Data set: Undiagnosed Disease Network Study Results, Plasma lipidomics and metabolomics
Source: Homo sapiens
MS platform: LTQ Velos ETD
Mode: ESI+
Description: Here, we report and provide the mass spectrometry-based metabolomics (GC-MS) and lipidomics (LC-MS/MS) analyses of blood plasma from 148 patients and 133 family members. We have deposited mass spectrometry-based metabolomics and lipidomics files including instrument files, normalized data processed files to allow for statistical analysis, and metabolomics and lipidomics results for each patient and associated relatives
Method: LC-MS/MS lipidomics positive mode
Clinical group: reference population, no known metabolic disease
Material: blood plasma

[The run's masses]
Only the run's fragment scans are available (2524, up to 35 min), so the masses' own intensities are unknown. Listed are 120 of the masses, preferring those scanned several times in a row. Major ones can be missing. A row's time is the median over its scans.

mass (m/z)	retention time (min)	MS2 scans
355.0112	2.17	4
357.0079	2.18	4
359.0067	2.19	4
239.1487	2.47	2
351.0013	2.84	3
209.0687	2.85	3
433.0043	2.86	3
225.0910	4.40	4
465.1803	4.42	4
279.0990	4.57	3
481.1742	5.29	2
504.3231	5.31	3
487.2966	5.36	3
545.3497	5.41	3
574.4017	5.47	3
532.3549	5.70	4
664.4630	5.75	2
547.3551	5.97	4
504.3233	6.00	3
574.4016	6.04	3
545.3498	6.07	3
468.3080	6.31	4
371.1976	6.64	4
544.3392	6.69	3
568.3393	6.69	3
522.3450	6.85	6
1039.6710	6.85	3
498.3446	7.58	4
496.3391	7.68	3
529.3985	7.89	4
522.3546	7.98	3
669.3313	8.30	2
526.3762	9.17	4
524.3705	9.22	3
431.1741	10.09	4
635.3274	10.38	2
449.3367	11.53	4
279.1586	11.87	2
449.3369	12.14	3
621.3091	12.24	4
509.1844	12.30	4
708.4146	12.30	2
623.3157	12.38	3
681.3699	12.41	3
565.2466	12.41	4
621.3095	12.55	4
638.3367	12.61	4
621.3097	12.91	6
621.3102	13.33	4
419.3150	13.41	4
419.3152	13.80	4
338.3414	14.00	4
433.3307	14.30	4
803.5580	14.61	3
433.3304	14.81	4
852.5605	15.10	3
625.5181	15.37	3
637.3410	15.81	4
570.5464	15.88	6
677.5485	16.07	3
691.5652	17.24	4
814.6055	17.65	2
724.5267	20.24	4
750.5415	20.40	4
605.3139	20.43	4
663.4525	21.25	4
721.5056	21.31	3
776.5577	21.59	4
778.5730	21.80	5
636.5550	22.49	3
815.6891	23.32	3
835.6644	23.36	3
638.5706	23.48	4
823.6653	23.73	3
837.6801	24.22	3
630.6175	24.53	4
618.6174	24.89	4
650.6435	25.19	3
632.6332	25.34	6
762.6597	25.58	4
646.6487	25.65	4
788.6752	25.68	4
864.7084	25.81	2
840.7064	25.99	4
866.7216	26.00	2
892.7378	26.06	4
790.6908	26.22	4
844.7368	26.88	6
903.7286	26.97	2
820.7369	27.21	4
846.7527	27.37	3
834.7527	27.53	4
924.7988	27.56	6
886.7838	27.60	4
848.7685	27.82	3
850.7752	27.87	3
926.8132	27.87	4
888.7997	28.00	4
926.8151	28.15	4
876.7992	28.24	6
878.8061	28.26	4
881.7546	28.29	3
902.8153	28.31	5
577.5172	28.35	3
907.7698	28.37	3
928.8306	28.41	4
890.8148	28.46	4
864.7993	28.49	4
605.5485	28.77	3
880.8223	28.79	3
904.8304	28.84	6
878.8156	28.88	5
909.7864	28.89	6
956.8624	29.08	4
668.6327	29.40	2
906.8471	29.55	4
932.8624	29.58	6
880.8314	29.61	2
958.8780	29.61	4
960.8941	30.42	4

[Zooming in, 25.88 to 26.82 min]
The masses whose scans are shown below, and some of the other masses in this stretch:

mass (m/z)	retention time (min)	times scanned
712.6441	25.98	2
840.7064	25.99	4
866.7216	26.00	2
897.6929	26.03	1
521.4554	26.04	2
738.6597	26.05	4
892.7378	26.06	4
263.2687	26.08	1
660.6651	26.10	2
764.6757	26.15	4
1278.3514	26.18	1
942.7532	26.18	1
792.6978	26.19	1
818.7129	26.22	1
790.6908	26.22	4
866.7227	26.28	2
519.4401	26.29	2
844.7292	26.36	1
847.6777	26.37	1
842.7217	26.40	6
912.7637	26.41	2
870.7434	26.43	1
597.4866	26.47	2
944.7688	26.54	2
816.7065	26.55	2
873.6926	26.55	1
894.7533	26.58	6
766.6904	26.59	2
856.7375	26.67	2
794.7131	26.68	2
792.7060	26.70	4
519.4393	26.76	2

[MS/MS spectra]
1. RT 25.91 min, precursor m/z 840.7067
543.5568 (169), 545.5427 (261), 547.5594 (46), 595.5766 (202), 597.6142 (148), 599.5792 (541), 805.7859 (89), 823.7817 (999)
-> Ion formula C53H94NO6+; adduct and structure open. This scan alone may not settle the call.

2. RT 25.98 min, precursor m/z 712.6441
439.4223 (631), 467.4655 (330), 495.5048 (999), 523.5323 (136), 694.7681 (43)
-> Ion formula C43H86NO6+; adduct and structure open. This scan alone may not settle the call.

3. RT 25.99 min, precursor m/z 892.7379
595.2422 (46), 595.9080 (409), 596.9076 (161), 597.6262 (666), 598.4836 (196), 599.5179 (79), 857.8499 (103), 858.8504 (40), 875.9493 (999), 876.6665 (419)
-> Ion formula C57H98NO6+; adduct and structure open. This scan alone may not settle the call. Much of the strong signal is not assigned to this ion.

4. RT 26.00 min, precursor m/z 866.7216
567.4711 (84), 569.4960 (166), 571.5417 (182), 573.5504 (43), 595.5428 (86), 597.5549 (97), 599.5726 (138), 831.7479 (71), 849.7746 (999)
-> Tentative composition C55H96NO6+. Much of the strong signal is not assigned to this ion.

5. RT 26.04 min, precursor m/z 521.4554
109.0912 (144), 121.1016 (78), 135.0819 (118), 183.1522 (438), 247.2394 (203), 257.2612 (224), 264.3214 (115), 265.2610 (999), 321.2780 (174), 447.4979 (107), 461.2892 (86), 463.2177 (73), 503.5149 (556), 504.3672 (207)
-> Ion formula C33H61O4+; adduct and structure open. This scan alone may not settle the call.

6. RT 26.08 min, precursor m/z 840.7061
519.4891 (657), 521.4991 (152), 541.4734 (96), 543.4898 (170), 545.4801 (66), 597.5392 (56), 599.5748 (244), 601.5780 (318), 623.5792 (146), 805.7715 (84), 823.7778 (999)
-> Tentative composition C53H94NO6+.

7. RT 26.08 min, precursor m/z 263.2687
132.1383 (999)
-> Tentative composition C14H35N2O2+.
Peak formulas, by exact mass:
132.1383: C7H18NO+

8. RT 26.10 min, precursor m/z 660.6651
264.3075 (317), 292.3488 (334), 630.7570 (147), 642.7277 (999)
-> Ion formula C44H86NO2+; adduct and structure open. This scan alone may not settle the call. Much of the strong signal is not assigned to this ion.

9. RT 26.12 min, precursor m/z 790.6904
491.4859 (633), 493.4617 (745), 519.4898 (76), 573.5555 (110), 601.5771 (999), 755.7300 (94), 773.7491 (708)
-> Tentative composition C49H92NO6+.
Peak formulas, by exact mass:
493.4617: C32H61O3+
601.5771: C37H77O5+

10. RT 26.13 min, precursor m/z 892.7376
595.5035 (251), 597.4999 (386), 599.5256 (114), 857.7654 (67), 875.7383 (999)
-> Tentative composition C57H98NO6+.
Peak formulas, by exact mass:
599.5256: C36H71O6+
875.7383: C57H97NO5+•

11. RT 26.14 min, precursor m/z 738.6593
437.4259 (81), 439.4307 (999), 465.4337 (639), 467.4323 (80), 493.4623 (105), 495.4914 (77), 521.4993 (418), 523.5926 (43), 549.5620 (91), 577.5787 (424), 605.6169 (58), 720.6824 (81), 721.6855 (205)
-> Ion formula C45H88NO6+; adduct and structure open. This scan alone may not settle the call.

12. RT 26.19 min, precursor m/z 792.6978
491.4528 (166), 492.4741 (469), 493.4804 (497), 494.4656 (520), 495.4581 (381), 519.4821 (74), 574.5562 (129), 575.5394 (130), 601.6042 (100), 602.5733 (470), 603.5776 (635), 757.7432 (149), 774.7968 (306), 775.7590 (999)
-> Tentative composition C49H92NO6+. The selected precursor is its M+2 isotope peak.

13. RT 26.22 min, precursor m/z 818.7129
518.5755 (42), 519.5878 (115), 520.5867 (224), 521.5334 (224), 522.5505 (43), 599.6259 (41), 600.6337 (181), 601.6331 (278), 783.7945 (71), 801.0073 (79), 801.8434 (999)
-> Tentative composition C51H94NO6+. The selected precursor is its M+2 isotope peak.

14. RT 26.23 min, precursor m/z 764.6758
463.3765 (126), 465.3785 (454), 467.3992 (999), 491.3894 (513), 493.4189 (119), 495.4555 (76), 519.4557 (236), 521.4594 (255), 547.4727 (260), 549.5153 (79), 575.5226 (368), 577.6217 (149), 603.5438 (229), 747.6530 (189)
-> Ion formula C47H90NO6+; adduct and structure open.

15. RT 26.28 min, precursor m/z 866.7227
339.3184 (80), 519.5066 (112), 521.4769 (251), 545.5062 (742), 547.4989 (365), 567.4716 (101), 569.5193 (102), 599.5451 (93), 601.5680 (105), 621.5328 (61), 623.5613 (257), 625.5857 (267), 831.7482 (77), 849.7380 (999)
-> Tentative composition C55H96NO6+.

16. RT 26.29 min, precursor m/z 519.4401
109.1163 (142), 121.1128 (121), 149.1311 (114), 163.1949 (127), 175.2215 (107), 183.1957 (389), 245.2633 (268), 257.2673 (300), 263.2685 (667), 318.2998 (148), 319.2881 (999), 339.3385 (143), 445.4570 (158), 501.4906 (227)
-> Tentative composition C33H59O4+. This scan alone may not settle the call.

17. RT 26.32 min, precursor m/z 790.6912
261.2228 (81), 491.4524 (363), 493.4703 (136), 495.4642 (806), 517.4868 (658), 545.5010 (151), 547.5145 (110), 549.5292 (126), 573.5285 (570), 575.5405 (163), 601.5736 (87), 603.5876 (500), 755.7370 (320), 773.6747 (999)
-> Tentative composition C49H92NO6+.

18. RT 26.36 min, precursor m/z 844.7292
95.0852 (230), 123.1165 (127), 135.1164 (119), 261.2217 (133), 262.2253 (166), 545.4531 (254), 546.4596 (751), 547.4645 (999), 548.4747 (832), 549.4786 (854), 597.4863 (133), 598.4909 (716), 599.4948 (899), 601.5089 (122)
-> Ion formula C53H96NO6+; adduct and structure open. The selected precursor is its M+2 isotope peak.

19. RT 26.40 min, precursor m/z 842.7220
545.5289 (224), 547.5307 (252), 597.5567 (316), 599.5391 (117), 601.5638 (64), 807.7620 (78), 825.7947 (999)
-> Ion formula C53H96NO6+; adduct and structure open. This scan alone may not settle the call. Much of the strong signal is not assigned to this ion.

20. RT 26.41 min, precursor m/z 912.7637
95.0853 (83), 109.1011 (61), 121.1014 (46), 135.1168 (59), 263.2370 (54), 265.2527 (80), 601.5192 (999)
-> Tentative composition C57H102NO7+.
Peak formulas, by exact mass:
95.0853: C7H11+
109.1011: C8H13+
121.1014: C9H13+
135.1168: C10H15+
263.2370: C18H31O+
265.2527: C18H33O+
601.5192: C39H69O4+

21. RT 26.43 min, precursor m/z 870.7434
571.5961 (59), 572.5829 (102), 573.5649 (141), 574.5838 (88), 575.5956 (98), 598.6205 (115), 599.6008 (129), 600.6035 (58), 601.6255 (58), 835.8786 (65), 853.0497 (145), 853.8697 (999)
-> Ion formula C55H98NO6+; adduct and structure open. The selected precursor is its M+2 isotope peak.

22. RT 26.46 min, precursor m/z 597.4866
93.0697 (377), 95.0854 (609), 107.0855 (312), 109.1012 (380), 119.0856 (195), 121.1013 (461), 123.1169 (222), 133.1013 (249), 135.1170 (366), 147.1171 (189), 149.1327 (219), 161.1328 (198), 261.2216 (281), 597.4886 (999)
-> Tentative composition C39H65O4+.
Peak formulas, by exact mass:
93.0697: C7H9+
95.0854: C7H11+
107.0855: C8H11+
109.1012: C8H13+
119.0856: C9H11+
121.1013: C9H13+
123.1169: C9H15+
133.1013: C10H13+
135.1170: C10H15+
147.1171: C11H15+
149.1327: C11H17+
161.1328: C12H17+
261.2216: C18H29O+
597.4886: C39H65O4+ precursor

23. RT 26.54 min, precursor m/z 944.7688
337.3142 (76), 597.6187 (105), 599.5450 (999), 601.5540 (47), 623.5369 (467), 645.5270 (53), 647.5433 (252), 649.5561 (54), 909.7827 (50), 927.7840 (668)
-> Tentative composition C61H102NO6+.

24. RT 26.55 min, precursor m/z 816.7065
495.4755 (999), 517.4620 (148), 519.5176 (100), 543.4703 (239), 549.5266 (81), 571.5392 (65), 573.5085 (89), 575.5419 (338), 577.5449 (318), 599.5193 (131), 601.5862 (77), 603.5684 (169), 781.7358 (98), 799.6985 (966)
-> Tentative composition C51H94NO6+.
Peak formulas, by exact mass:
495.4755: C32H63O3+
517.4620: C34H61O3+
573.5085: C34H69O6+
575.5419: C38H71O3+
603.5684: C40H75O3+

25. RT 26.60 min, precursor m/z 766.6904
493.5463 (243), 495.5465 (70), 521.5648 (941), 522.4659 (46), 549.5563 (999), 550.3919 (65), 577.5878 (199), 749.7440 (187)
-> Tentative composition C47H92NO6+. This scan alone may not settle the call.

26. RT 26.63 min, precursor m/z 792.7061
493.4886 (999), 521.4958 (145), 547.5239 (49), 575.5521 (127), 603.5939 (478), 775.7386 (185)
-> Ion formula C49H94NO6+; adduct and structure open. This scan alone may not settle the call.

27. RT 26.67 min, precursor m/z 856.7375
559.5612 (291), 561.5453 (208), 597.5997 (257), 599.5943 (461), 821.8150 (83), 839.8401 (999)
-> Tentative composition C54H98NO6+.

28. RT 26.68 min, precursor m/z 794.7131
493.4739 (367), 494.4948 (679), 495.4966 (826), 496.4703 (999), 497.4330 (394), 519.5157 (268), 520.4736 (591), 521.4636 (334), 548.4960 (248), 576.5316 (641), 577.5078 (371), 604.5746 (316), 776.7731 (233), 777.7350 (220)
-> Tentative composition C49H94NO6+. The selected precursor is its M+2 isotope peak.

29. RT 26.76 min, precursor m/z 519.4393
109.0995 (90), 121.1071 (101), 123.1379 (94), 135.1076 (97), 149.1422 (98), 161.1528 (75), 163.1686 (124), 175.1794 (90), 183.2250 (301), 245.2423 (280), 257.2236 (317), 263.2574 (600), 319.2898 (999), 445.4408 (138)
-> Ion formula C33H59O4+; adduct and structure open. This scan alone may not settle the call.

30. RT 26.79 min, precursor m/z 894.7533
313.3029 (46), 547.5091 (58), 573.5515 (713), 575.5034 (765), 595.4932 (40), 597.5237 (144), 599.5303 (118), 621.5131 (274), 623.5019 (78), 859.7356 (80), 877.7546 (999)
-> Ion formula C57H100NO6+; adduct and structure open. Likely class: Glycerolipids. This scan alone may not settle the call.
Peak formulas, by exact mass:
547.5091: C36H67O3+
575.5034: C37H67O4+
595.4932: C36H67O6+
597.5237: C40H69O3+
621.5131: C41H67NO3+•
623.5019: C41H67O4+
877.7546: C57H99NO5+•

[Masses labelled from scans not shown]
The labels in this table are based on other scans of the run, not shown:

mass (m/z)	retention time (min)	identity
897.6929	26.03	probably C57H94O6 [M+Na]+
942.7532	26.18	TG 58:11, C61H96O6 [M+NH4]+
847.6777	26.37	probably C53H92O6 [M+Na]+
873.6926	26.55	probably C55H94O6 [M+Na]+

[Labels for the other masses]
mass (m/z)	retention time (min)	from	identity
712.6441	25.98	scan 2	probably C43H86NO6+
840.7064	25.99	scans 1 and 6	probably C53H94NO6+
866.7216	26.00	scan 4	tentatively C55H96NO6+ (the spectrum may be mixed)
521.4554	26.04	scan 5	probably C33H61O4+
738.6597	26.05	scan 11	probably C45H88NO6+
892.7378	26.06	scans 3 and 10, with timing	probably [M+NH4]+ of the molecule that gives 897.6929 (C57H94O6)
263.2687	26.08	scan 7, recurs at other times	tentatively C14H35N2O2+ (perhaps background, or a peak's tail)
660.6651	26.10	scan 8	probably C44H86NO2+ (the spectrum may be mixed)
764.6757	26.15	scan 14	probably C47H90NO6+
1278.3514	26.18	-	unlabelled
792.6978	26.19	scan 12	perhaps an isotope peak of C49H92NO6+
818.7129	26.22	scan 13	perhaps an isotope peak of C51H94NO6+
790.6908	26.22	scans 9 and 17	tentatively C49H92NO6+
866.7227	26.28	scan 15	tentatively C55H96NO6+
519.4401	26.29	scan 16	tentatively C33H59O4+
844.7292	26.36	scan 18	perhaps an isotope peak of C53H96NO6+
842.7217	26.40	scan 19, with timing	probably [M+NH4]+ of the molecule that gives 847.6777 (C53H92O6)
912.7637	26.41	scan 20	tentatively C57H102NO7+
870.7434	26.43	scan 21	perhaps an isotope peak of C55H98NO6+
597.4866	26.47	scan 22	tentatively C39H65O4+
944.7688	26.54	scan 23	tentatively C61H102NO6+
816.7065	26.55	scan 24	tentatively C51H94NO6+
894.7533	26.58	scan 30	probably C57H100NO6+
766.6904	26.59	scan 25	tentatively C47H92NO6+
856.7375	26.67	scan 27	tentatively C54H98NO6+
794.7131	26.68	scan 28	perhaps an isotope peak of C49H94NO6+
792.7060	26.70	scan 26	probably C49H94NO6+
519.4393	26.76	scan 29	probably C33H59O4+

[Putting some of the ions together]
- At 26.03 min, 2 masses probably come from one molecule, C57H94O6: 897.6929 [M+Na]+ and 892.7378 [M+NH4]+.
- At 26.37 min, 2 masses probably come from one molecule, C53H92O6: 847.6777 [M+Na]+ and 842.7217 [M+NH4]+.